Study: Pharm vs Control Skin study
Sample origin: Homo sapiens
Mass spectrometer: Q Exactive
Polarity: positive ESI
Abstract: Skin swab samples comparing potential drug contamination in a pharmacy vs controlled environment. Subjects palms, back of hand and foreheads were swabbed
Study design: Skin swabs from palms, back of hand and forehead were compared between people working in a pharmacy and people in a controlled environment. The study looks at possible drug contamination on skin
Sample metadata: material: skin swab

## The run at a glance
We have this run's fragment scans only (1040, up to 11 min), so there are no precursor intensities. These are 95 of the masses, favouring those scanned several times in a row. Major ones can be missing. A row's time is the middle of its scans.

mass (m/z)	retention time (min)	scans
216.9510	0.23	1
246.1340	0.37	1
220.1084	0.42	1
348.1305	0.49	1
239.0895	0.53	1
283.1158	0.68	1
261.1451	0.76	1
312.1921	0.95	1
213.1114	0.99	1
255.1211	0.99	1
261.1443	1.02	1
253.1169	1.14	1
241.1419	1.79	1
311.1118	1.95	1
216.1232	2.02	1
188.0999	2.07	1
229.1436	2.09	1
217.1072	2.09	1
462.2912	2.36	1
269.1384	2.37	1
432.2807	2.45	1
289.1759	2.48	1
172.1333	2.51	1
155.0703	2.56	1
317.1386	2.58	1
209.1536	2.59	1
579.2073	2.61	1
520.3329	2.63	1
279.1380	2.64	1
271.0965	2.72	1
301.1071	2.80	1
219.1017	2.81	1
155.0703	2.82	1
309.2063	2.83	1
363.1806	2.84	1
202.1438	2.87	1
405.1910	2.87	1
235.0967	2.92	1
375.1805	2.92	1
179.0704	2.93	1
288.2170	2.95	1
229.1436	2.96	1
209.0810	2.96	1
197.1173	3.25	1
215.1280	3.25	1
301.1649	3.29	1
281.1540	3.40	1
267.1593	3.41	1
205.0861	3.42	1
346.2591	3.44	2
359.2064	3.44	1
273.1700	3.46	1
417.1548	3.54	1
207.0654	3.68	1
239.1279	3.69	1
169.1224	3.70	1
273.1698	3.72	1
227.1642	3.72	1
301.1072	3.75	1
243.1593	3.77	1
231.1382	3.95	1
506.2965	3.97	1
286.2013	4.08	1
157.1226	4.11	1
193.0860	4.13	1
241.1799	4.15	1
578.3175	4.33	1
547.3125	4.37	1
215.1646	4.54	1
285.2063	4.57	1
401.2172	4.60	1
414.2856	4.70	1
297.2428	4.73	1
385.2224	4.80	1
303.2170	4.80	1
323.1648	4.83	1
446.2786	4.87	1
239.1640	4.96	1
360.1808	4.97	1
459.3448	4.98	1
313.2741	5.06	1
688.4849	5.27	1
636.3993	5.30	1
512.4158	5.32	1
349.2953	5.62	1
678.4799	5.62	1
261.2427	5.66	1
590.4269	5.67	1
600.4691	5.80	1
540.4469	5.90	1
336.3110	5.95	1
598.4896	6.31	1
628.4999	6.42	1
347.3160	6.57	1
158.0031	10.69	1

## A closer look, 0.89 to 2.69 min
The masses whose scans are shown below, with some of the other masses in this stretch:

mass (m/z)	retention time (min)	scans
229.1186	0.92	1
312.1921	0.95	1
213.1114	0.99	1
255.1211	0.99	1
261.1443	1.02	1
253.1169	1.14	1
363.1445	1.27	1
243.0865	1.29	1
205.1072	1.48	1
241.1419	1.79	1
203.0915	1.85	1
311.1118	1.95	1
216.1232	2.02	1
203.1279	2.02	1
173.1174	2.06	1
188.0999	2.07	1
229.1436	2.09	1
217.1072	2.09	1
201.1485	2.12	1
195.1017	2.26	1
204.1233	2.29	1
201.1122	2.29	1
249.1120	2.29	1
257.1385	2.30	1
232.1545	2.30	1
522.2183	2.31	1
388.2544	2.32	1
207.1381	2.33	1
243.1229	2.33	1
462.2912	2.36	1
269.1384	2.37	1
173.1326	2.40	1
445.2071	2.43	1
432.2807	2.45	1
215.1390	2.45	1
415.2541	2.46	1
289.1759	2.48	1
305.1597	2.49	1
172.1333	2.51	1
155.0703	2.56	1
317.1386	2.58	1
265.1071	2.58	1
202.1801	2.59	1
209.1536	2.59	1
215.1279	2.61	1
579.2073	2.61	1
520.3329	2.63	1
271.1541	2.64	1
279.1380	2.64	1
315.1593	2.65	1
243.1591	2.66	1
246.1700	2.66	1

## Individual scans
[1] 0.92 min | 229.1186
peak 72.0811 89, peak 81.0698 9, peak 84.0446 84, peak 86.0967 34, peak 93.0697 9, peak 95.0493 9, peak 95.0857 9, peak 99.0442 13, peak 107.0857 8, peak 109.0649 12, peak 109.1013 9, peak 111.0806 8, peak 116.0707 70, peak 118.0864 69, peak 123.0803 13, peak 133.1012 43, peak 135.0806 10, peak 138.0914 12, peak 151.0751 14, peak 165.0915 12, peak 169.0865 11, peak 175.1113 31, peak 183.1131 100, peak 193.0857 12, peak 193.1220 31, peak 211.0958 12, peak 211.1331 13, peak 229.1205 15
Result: C10H17N2O4+; most likely C10H16N2O4 as [M+H]+. No structure assigned. Confidence 0.89. Class: Carboxylic acids and derivatives. A better scan would help confirm this.
Peak formulas, by exact mass:
  m/z 72.0811 C4H10N+
  m/z 81.0698 C6H9+
  m/z 84.0446 C4H6NO+
  m/z 86.0967 C5H12N+
  m/z 93.0697 C7H9+
  m/z 95.0493 C6H7O+
  m/z 95.0857 C7H11+
  m/z 99.0442 C5H7O2+
  m/z 107.0857 C8H11+
  m/z 109.0649 C7H9O+
  m/z 109.1013 C8H13+
  m/z 111.0806 C7H11O+
  m/z 116.0707 C5H10NO2+
  m/z 118.0864 C5H12NO2+
  m/z 123.0803 C8H11O+
  m/z 135.0806 C9H11O+ (CH6N2O3 lost)
  m/z 138.0914 C8H12NO+ (C2H5NO3 lost)
  m/z 151.0751 C9H11O2+ (CH6N2O2 lost)
  m/z 169.0865 C9H13O3+ (CH4N2O lost)
  m/z 183.1131 C9H15N2O2+ (CH2O2 lost)
  m/z 229.1205 C10H17N2O4+ precursor

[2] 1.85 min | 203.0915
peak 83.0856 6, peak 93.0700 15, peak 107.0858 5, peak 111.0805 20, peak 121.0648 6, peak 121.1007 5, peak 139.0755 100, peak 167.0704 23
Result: C9H15O5+; most likely C9H14O5 as [M+H]+. No structure assigned. Confidence 0.89.
Peak formulas, by exact mass:
  m/z 83.0856 C6H11+
  m/z 93.0700 C7H9+
  m/z 107.0858 C8H11+ (CH4O5 lost)
  m/z 111.0805 C7H11O+ (C2H4O4 lost)
  m/z 121.0648 C8H9O+
  m/z 139.0755 C8H11O2+ (CH2O2 + H2O lost)
  m/z 167.0704 C9H11O3+ (2 H2O lost)

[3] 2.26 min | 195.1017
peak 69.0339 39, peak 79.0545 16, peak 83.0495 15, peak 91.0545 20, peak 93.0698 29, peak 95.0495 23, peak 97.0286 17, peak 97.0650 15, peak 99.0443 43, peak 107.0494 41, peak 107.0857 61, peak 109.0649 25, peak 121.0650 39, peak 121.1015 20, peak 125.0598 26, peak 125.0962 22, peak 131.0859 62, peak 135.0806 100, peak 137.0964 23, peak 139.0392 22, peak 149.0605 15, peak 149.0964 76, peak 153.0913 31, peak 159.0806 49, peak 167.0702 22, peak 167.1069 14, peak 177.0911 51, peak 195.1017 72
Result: Ion formula C11H15O3+; adduct and structure open. Confidence 1.00.
Peak formulas, by exact mass:
  m/z 69.0339 C4H5O+
  m/z 79.0545 C6H7+
  m/z 83.0495 C5H7O+
  m/z 91.0545 C7H7+
  m/z 93.0698 C7H9+
  m/z 95.0495 C6H7O+
  m/z 97.0286 C5H5O2+ (C6H10O lost)
  m/z 97.0650 C6H9O+ (C5H6O2 lost)
  m/z 99.0443 C5H7O2+ (C6H8O lost)
  m/z 107.0494 C7H7O+ (C4H8O2 lost)
  m/z 107.0857 C8H11+ (C3H4O3 lost)
  m/z 109.0649 C7H9O+ (C4H6O2 lost)
  m/z 121.0650 C8H9O+ (C3H6O2 lost)
  m/z 121.1015 C9H13+ (C2H2O3 lost)
  m/z 125.0598 C7H9O2+ (C4H6O lost)
  m/z 125.0962 C8H13O+ (C3H2O2 lost)
  m/z 131.0859 C10H11+ (CH2O2 + H2O lost)
  m/z 135.0806 C9H11O+ (C2H4O2 lost)
  m/z 137.0964 C9H13O+ (C2H2O2 lost)
  m/z 139.0392 C7H7O3+ (C4H8 lost)
  m/z 149.0605 C9H9O2+ (C2H6O lost)
  m/z 149.0964 C10H13O+ (CH2O2 lost)
  m/z 153.0913 C9H13O2+ (C2H2O lost)
  m/z 159.0806 C11H11O+ (2 H2O lost)
  m/z 167.0702 C9H11O3+ (C2H4 lost)
  m/z 167.1069 C10H15O2+ (CO lost)
  m/z 177.0911 C11H13O2+ (H2O lost)
  m/z 195.1017 C11H15O3+ precursor

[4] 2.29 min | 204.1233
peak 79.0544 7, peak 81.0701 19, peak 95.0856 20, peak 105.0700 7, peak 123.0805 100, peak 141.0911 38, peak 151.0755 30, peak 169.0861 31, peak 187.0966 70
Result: Ion formula C9H18NO4+; adduct and structure open. Confidence 1.00.
Peak formulas, by exact mass:
  m/z 79.0544 C6H7+
  m/z 81.0701 C6H9+
  m/z 95.0856 C7H11+
  m/z 105.0700 C8H9+
  m/z 123.0805 C8H11O+
  m/z 141.0911 C8H13O2+ (CH5NO2 lost)
  m/z 151.0755 C9H11O2+ (2 H2O + NH3 lost)
  m/z 169.0861 C9H13O3+ (H2O + NH3 lost)
  m/z 187.0966 C9H15O4+ (NH3 lost)

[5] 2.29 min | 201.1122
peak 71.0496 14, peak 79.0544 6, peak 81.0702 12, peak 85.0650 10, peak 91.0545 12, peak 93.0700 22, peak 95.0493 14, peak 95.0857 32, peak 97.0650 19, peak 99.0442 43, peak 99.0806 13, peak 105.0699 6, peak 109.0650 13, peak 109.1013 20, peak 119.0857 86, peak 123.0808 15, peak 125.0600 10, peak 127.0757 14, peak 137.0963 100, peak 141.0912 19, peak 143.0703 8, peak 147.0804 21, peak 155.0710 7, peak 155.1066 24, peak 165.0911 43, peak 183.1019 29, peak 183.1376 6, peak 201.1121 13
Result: Ion formula C10H17O4+; adduct and structure open. Confidence 1.00.
Peak formulas, by exact mass:
  m/z 71.0496 C4H7O+
  m/z 79.0544 C6H7+
  m/z 81.0702 C6H9+
  m/z 85.0650 C5H9O+
  m/z 91.0545 C7H7+
  m/z 93.0700 C7H9+
  m/z 95.0493 C6H7O+
  m/z 95.0857 C7H11+
  m/z 97.0650 C6H9O+
  m/z 99.0442 C5H7O2+
  m/z 99.0806 C6H11O+
  m/z 105.0699 C8H9+
  m/z 109.0650 C7H9O+ (C3H8O3 lost)
  m/z 109.1013 C8H13+ (C2H4O4 lost)
  m/z 119.0857 C9H11+
  m/z 123.0808 C8H11O+ (C2H6O3 lost)
  m/z 125.0600 C7H9O2+ (C3H8O2 lost)
  m/z 127.0757 C7H11O2+ (C3H6O2 lost)
  m/z 137.0963 C9H13O+ (CH2O2 + H2O lost)
  m/z 141.0912 C8H13O2+ (C2H4O2 lost)
  m/z 143.0703 C7H11O3+ (C3H6O lost)
  m/z 147.0804 C10H11O+ (3 H2O lost)
  m/z 155.0710 C8H11O3+ (C2H6O lost)
  m/z 155.1066 C9H15O2+ (CH2O2 lost)
  m/z 165.0911 C10H13O2+ (2 H2O lost)
  m/z 183.1019 C10H15O3+ (H2O lost)
  m/z 201.1121 C10H17O4+ precursor

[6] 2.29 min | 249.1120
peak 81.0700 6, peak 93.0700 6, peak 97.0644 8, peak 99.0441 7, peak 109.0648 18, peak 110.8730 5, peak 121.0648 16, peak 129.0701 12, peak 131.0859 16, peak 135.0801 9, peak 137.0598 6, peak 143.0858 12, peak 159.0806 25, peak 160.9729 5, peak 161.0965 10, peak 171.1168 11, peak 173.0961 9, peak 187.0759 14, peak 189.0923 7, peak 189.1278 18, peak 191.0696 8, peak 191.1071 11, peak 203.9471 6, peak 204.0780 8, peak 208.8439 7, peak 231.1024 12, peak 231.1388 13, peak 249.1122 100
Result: Ion formula C14H17O4+; adduct and structure open. Confidence 0.99.
Peak formulas, by exact mass:
  m/z 81.0700 C6H9+
  m/z 93.0700 C7H9+
  m/z 97.0644 C6H9O+
  m/z 99.0441 C5H7O2+
  m/z 109.0648 C7H9O+
  m/z 121.0648 C8H9O+
  m/z 129.0701 C10H9+
  m/z 131.0859 C10H11+
  m/z 135.0801 C9H11O+
  m/z 137.0598 C8H9O2+
  m/z 143.0858 C11H11+
  m/z 159.0806 C11H11O+ (C3H6O3 lost)
  m/z 161.0965 C11H13O+ (C3H4O3 lost)
  m/z 171.1168 C13H15+ (CH2O4 lost)
  m/z 173.0961 C12H13O+ (C2H4O3 lost)
  m/z 187.0759 C12H11O2+ (C2H6O2 lost)
  m/z 191.0696 C11H11O3+ (C3H6O lost)
  m/z 191.1071 C12H15O2+ (C2H2O2 lost)
  m/z 204.0780 C12H12O3+•
  m/z 231.1024 C14H15O3+ (H2O lost)
  m/z 249.1122 C14H17O4+ precursor

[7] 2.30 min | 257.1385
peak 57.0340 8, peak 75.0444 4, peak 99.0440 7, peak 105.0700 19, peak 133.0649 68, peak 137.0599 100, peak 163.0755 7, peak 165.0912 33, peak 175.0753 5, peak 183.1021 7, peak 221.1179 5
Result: C13H21O5+; most likely C13H20O5 as [M+H]+. No structure assigned. Confidence 0.97.
Chance of each structure for C13H20O5 [M+H]+:
  0.18 2-[4-(3-Hydroxypropyl)-2-methoxyphenoxy]-1,3-propanediol, COc1cc(CCCO)ccc1OC(CO)CO
  0.82 something else
Peak formulas, by exact mass:
  m/z 57.0340 C3H5O+
  m/z 75.0444 C3H7O2+
  m/z 99.0440 C5H7O2+
  m/z 105.0700 C8H9+
  m/z 133.0649 C9H9O+
  m/z 137.0599 C8H9O2+
  m/z 163.0755 C10H11O2+
  m/z 165.0912 C10H13O2+ (C3H8O3 lost)
  m/z 175.0753 C11H11O2+
  m/z 183.1021 C10H15O3+ (C3H6O2 lost)
  m/z 221.1179 C13H17O3+ (2 H2O lost)

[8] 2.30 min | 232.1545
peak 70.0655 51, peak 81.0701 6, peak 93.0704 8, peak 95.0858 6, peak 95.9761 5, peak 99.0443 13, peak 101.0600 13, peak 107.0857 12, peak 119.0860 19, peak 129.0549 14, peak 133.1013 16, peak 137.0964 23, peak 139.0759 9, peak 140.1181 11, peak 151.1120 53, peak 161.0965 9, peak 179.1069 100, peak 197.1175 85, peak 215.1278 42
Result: Ion formula C11H22NO4+; adduct and structure open. Confidence 1.00.
Peak formulas, by exact mass:
  m/z 81.0701 C6H9+
  m/z 93.0704 C7H9+
  m/z 95.0858 C7H11+
  m/z 99.0443 C5H7O2+
  m/z 101.0600 C5H9O2+
  m/z 107.0857 C8H11+
  m/z 119.0860 C9H11+
  m/z 129.0549 C6H9O3+
  m/z 133.1013 C10H13+
  m/z 137.0964 C9H13O+
  m/z 139.0759 C8H11O2+
  m/z 151.1120 C10H15O+
  m/z 161.0965 C11H13O+
  m/z 179.1069 C11H15O2+ (2 H2O + NH3 lost)
  m/z 197.1175 C11H17O3+ (H2O + NH3 lost)
  m/z 215.1278 C11H19O4+ (NH3 lost)

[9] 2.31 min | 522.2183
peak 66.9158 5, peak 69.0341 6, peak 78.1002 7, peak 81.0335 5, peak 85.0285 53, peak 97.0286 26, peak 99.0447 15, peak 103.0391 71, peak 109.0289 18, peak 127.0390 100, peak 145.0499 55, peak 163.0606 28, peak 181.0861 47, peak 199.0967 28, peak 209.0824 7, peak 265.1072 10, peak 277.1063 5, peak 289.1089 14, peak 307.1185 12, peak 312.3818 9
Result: C22H36NO13+; most likely C22H32O13 as [M+NH4]+. No structure assigned. Confidence 0.98.
Peak formulas, by exact mass:
  m/z 69.0341 C4H5O+
  m/z 81.0335 C5H5O+
  m/z 85.0285 C4H5O2+
  m/z 97.0286 C5H5O2+
  m/z 99.0447 C5H7O2+
  m/z 103.0391 C4H7O3+
  m/z 109.0289 C6H5O2+
  m/z 127.0390 C6H7O3+
  m/z 145.0499 C6H9O4+
  m/z 163.0606 C6H11O5+
  m/z 181.0861 C10H13O3+
  m/z 199.0967 C10H15O4+
  m/z 265.1072 C14H17O5+

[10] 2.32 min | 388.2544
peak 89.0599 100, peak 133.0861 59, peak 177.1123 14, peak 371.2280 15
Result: Octaethylene glycol, OCCOCCOCCOCCOCCOCCOCCOCCO; C16H34O9, [M+NH4]+. No standard was run. Confidence 0.91. Class: Organooxygen compounds.
Chance of each structure for C16H34O9 [M+NH4]+:
  0.91 Octaethylene glycol, OCCOCCOCCOCCOCCOCCOCCOCCO
  0.09 something else
Peak formulas, by exact mass:
  m/z 89.0599 C4H9O2+ from *CCOCCO
  m/z 133.0861 C6H13O3+ from *CCOCCOCCO
  m/z 177.1123 C8H17O4+ from *CCOCCOCCOCCO
  m/z 371.2280 C16H35O9+ (NH3 lost)

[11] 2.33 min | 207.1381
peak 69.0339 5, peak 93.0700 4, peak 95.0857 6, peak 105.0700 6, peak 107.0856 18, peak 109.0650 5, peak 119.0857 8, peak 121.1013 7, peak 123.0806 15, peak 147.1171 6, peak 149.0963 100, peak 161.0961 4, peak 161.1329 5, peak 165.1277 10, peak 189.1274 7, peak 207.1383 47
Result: Ion formula C13H19O2+; adduct and structure open. Confidence 1.00.
Peak formulas, by exact mass:
  m/z 69.0339 C4H5O+
  m/z 93.0700 C7H9+
  m/z 95.0857 C7H11+
  m/z 105.0700 C8H9+
  m/z 107.0856 C8H11+
  m/z 109.0650 C7H9O+ (C6H10O lost)
  m/z 119.0857 C9H11+ (C4H8O2 lost)
  m/z 121.1013 C9H13+ (C4H6O2 lost)
  m/z 123.0806 C8H11O+ (C5H8O lost)
  m/z 147.1171 C11H15+ (C2H4O2 lost)
  m/z 149.0963 C10H13O+ (C3H6O lost)
  m/z 161.0961 C11H13O+ (C2H6O lost)
  m/z 161.1329 C12H17+ (CH2O2 lost)
  m/z 165.1277 C11H17O+ (C2H2O lost)
  m/z 189.1274 C13H17O+ (H2O lost)
  m/z 207.1383 C13H19O2+ precursor

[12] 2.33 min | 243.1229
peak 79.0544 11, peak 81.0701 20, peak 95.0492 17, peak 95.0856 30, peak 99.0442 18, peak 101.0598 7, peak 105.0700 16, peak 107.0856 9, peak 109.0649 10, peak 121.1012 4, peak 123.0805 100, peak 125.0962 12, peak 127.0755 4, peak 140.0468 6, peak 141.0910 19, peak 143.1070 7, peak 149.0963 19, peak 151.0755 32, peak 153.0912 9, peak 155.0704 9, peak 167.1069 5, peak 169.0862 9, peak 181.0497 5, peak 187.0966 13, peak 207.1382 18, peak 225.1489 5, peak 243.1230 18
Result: Ion formula C12H19O5+; adduct and structure open. Confidence 0.99.
Peak formulas, by exact mass:
  m/z 79.0544 C6H7+
  m/z 81.0701 C6H9+
  m/z 95.0492 C6H7O+
  m/z 95.0856 C7H11+
  m/z 99.0442 C5H7O2+
  m/z 101.0598 C5H9O2+
  m/z 105.0700 C8H9+
  m/z 107.0856 C8H11+
  m/z 109.0649 C7H9O+
  m/z 121.1012 C9H13+
  m/z 123.0805 C8H11O+
  m/z 125.0962 C8H13O+
  m/z 127.0755 C7H11O2+
  m/z 141.0910 C8H13O2+
  m/z 143.1070 C8H15O2+
  m/z 149.0963 C10H13O+ (C2H6O4 lost)
  m/z 151.0755 C9H11O2+ (C3H8O3 lost)
  m/z 153.0912 C9H13O2+ (C3H6O3 lost)
  m/z 155.0704 C8H11O3+ (C4H8O2 lost)
  m/z 167.1069 C10H15O2+ (C2H4O3 lost)
  m/z 169.0862 C9H13O3+ (C3H6O2 lost)
  m/z 181.0497 C9H9O4+
  m/z 187.0966 C9H15O4+ (C3H4O lost)
  m/z 243.1230 C12H19O5+ precursor

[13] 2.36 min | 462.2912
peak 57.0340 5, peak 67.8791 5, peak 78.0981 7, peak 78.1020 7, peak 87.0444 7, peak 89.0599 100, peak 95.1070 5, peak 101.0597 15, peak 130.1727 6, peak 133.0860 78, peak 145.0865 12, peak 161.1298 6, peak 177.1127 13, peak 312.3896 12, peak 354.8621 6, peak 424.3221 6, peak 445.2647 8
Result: C19H44NO11+; most likely C19H40O11 as [M+NH4]+. No structure assigned. Confidence 0.96. Class: Glycerolipids.
Chance of each structure for C19H40O11 [M+NH4]+:
  0.06 OCCOCCOCCOCCOCC(O)COCCOCCOCCOCCO (in silico)
  0.05 OCCOCCOCCOCCOCCOCC(O)COCCOCCOCCO (in silico)
  0.89 something else
Peak formulas, by exact mass:
  m/z 57.0340 C3H5O+
  m/z 87.0444 C4H7O2+
  m/z 89.0599 C4H9O2+
  m/z 101.0597 C5H9O2+
  m/z 133.0860 C6H13O3+
  m/z 145.0865 C7H13O3+
  m/z 177.1127 C8H17O4+
  m/z 445.2647 C19H41O11+ (NH3 lost)

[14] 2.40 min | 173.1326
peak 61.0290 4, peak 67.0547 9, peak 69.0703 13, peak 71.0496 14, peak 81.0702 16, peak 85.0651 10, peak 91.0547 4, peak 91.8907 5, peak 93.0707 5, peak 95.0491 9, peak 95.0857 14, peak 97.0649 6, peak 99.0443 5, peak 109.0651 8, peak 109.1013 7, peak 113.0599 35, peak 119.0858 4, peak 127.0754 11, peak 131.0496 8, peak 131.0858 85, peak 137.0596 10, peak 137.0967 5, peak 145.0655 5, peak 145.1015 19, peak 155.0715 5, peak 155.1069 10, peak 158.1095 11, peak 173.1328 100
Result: Ion formula C13H17+; adduct and structure open. Confidence 0.99.
Peak formulas, by exact mass:
  m/z 67.0547 C5H7+
  m/z 69.0703 C5H9+
  m/z 81.0702 C6H9+ (C7H8 lost)
  m/z 91.0547 C7H7+ (C6H10 lost)
  m/z 93.0707 C7H9+ (C6H8 lost)
  m/z 95.0857 C7H11+ (C6H6 lost)
  m/z 109.1013 C8H13+ (C5H4 lost)
  m/z 119.0858 C9H11+ (C4H6 lost)
  m/z 131.0858 C10H11+ (C3H6 lost)
  m/z 145.1015 C11H13+ (C2H4 lost)
  m/z 158.1095 C12H14+•
  m/z 173.1328 C13H17+ precursor

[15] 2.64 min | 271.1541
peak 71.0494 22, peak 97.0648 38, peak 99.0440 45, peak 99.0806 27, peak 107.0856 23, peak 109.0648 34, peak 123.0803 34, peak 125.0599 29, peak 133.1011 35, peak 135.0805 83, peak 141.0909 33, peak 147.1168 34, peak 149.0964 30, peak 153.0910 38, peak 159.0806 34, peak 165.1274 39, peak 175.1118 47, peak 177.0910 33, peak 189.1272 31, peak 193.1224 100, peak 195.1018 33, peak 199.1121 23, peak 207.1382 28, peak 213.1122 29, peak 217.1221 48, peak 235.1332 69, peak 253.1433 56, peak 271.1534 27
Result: C14H23O5+; most likely C14H22O5 as [M+H]+. No structure assigned. Confidence 0.86.
Peak formulas, by exact mass:
  m/z 71.0494 C4H7O+
  m/z 97.0648 C6H9O+
  m/z 99.0440 C5H7O2+
  m/z 99.0806 C6H11O+
  m/z 107.0856 C8H11+
  m/z 109.0648 C7H9O+
  m/z 123.0803 C8H11O+
  m/z 125.0599 C7H9O2+
  m/z 133.1011 C10H13+
  m/z 135.0805 C9H11O+
  m/z 141.0909 C8H13O2+
  m/z 147.1168 C11H15+
  m/z 149.0964 C10H13O+
  m/z 153.0910 C9H13O2+
  m/z 159.0806 C11H11O+
  m/z 165.1274 C11H17O+
  m/z 175.1118 C12H15O+
  m/z 177.0910 C11H13O2+
  m/z 189.1272 C13H17O+
  m/z 193.1224 C12H17O2+ (C2H6O3 lost)
  m/z 195.1018 C11H15O3+ (C3H8O2 lost)
  m/z 199.1121 C14H15O+
  m/z 207.1382 C13H19O2+ (CH2O2 + H2O lost)
  m/z 213.1122 C11H17O4+ (C3H6O lost)
  m/z 217.1221 C14H17O2+ (3 H2O lost)
  m/z 235.1332 C14H19O3+ (2 H2O lost)
  m/z 253.1433 C14H21O4+ (H2O lost)
  m/z 271.1534 C14H23O5+ precursor

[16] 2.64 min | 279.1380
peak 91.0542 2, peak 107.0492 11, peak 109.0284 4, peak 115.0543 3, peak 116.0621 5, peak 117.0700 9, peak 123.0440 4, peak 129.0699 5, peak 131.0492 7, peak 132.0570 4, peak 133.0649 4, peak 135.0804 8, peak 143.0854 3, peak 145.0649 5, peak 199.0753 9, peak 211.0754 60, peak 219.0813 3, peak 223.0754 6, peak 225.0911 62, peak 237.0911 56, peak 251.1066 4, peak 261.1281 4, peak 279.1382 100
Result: Ion formula C19H19O2+; adduct and structure open. Confidence 0.99.
Peak formulas, by exact mass:
  m/z 91.0542 C7H7+
  m/z 107.0492 C7H7O+
  m/z 109.0284 C6H5O2+
  m/z 115.0543 C9H7+
  m/z 117.0700 C9H9+
  m/z 123.0440 C7H7O2+
  m/z 129.0699 C10H9+
  m/z 131.0492 C9H7O+
  m/z 133.0649 C9H9O+
  m/z 135.0804 C9H11O+
  m/z 143.0854 C11H11+
  m/z 145.0649 C10H9O+
  m/z 199.0753 C13H11O2+ (C6H8 lost)
  m/z 211.0754 C14H11O2+ (C5H8 lost)
  m/z 219.0813 C16H11O+ (C3H8O lost)
  m/z 223.0754 C15H11O2+ (C4H8 lost)
  m/z 225.0911 C15H13O2+ (C4H6 lost)
  m/z 237.0911 C16H13O2+ (C3H6 lost)
  m/z 251.1066 C17H15O2+ (C2H4 lost)
  m/z 261.1281 C19H17O+ (H2O lost)
  m/z 279.1382 C19H19O2+ precursor

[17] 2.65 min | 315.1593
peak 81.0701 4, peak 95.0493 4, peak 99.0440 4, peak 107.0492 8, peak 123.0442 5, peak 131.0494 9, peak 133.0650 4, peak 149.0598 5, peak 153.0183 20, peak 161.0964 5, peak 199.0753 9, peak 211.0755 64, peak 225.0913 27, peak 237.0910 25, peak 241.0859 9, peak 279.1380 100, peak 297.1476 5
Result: Ion formula C19H23O4+; adduct and structure open. Confidence 1.00.
Peak formulas, by exact mass:
  m/z 81.0701 C6H9+
  m/z 95.0493 C6H7O+
  m/z 99.0440 C5H7O2+
  m/z 107.0492 C7H7O+
  m/z 123.0442 C7H7O2+
  m/z 131.0494 C9H7O+
  m/z 133.0650 C9H9O+
  m/z 149.0598 C9H9O2+
  m/z 153.0183 C7H5O4+
  m/z 161.0964 C11H13O+
  m/z 199.0753 C13H11O2+
  m/z 211.0755 C14H11O2+
  m/z 225.0913 C15H13O2+ (C4H10O2 lost)
  m/z 237.0910 C16H13O2+
  m/z 241.0859 C15H13O3+ (C4H10O lost)
  m/z 279.1380 C19H19O2+ (2 H2O lost)

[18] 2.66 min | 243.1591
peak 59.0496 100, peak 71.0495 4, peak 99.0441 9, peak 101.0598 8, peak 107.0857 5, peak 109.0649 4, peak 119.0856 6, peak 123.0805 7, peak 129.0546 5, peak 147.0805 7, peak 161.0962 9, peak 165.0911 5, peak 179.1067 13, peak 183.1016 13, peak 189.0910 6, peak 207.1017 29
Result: Ion formula C13H23O4+; adduct and structure open. Confidence 0.96.
Peak formulas, by exact mass:
  m/z 59.0496 C3H7O+
  m/z 71.0495 C4H7O+
  m/z 99.0441 C5H7O2+
  m/z 101.0598 C5H9O2+
  m/z 107.0857 C8H11+
  m/z 109.0649 C7H9O+
  m/z 119.0856 C9H11+
  m/z 123.0805 C8H11O+
  m/z 129.0546 C6H9O3+
  m/z 147.0805 C10H11O+
  m/z 161.0962 C11H13O+
  m/z 165.0911 C10H13O2+
  m/z 179.1067 C11H15O2+
  m/z 183.1016 C10H15O3+ (C3H8O lost)

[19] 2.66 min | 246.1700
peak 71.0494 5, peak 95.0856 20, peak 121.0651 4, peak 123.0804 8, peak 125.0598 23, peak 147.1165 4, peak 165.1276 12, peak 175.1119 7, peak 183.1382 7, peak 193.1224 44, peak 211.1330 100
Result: C12H24NO4+; most likely C12H20O4 as [M+NH4]+. No structure assigned. Confidence 0.99.
Peak formulas, by exact mass:
  m/z 71.0494 C4H7O+
  m/z 95.0856 C7H11+
  m/z 121.0651 C8H9O+
  m/z 123.0804 C8H11O+
  m/z 125.0598 C7H9O2+
  m/z 147.1165 C11H15+
  m/z 165.1276 C11H17O+
  m/z 175.1119 C12H15O+
  m/z 183.1382 C11H19O2+ (CH5NO2 lost)
  m/z 193.1224 C12H17O2+ (2 H2O + NH3 lost)
  m/z 211.1330 C12H19O3+ (H2O + NH3 lost)

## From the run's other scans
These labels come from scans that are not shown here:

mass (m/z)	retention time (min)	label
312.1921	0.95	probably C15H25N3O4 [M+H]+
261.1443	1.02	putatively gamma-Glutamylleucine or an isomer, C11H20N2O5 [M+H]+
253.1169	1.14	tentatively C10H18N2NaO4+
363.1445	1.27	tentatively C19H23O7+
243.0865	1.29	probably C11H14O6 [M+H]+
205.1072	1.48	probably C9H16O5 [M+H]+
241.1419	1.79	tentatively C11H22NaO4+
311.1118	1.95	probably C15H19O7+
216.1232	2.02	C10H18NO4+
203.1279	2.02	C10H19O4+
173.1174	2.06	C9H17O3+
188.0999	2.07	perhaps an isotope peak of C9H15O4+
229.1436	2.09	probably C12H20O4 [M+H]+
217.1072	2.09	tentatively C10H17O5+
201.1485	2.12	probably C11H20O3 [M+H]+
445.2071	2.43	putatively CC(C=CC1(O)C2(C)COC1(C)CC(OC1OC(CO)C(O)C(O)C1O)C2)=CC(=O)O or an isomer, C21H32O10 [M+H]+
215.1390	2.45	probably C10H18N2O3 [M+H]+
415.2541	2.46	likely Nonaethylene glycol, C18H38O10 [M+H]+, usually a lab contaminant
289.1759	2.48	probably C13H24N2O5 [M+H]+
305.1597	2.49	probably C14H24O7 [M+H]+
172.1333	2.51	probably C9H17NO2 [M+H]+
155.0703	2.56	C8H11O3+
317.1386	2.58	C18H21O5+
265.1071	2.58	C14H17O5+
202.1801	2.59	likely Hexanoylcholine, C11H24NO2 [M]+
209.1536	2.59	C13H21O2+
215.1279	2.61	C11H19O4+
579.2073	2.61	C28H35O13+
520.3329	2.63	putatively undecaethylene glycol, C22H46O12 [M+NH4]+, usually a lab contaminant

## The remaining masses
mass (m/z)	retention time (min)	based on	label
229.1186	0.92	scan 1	probably C10H16N2O4 [M+H]+
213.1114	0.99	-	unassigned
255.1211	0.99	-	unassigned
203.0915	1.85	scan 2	probably C9H14O5 [M+H]+
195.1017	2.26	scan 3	C11H15O3+
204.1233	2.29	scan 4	C9H18NO4+
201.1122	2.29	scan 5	C10H17O4+
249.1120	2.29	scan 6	C14H17O4+
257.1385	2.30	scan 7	probably C13H20O5 [M+H]+
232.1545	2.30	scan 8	C11H22NO4+
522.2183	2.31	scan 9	probably C22H32O13 [M+NH4]+
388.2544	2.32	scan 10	Octaethylene glycol, C16H34O9 [M+NH4]+, usually a lab contaminant
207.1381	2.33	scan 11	C13H19O2+
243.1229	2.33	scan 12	C12H19O5+
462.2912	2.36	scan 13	probably C19H40O11 [M+NH4]+
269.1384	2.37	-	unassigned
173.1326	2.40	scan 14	C13H17+
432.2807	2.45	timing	probably [M+NH4]+ of the molecule that gives 415.2541 (likely Nonaethylene glycol), usually a lab contaminant
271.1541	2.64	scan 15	probably C14H22O5 [M+H]+
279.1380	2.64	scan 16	C19H19O2+
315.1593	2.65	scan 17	C19H23O4+
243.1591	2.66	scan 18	C13H23O4+
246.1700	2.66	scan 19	probably C12H20O4 [M+NH4]+

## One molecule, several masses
- At 2.46 min, 2 masses probably come from one molecule, likely Nonaethylene glycol (C18H38O10), usually a lab contaminant: 415.2541 [M+H]+ and 432.2807 [M+NH4]+.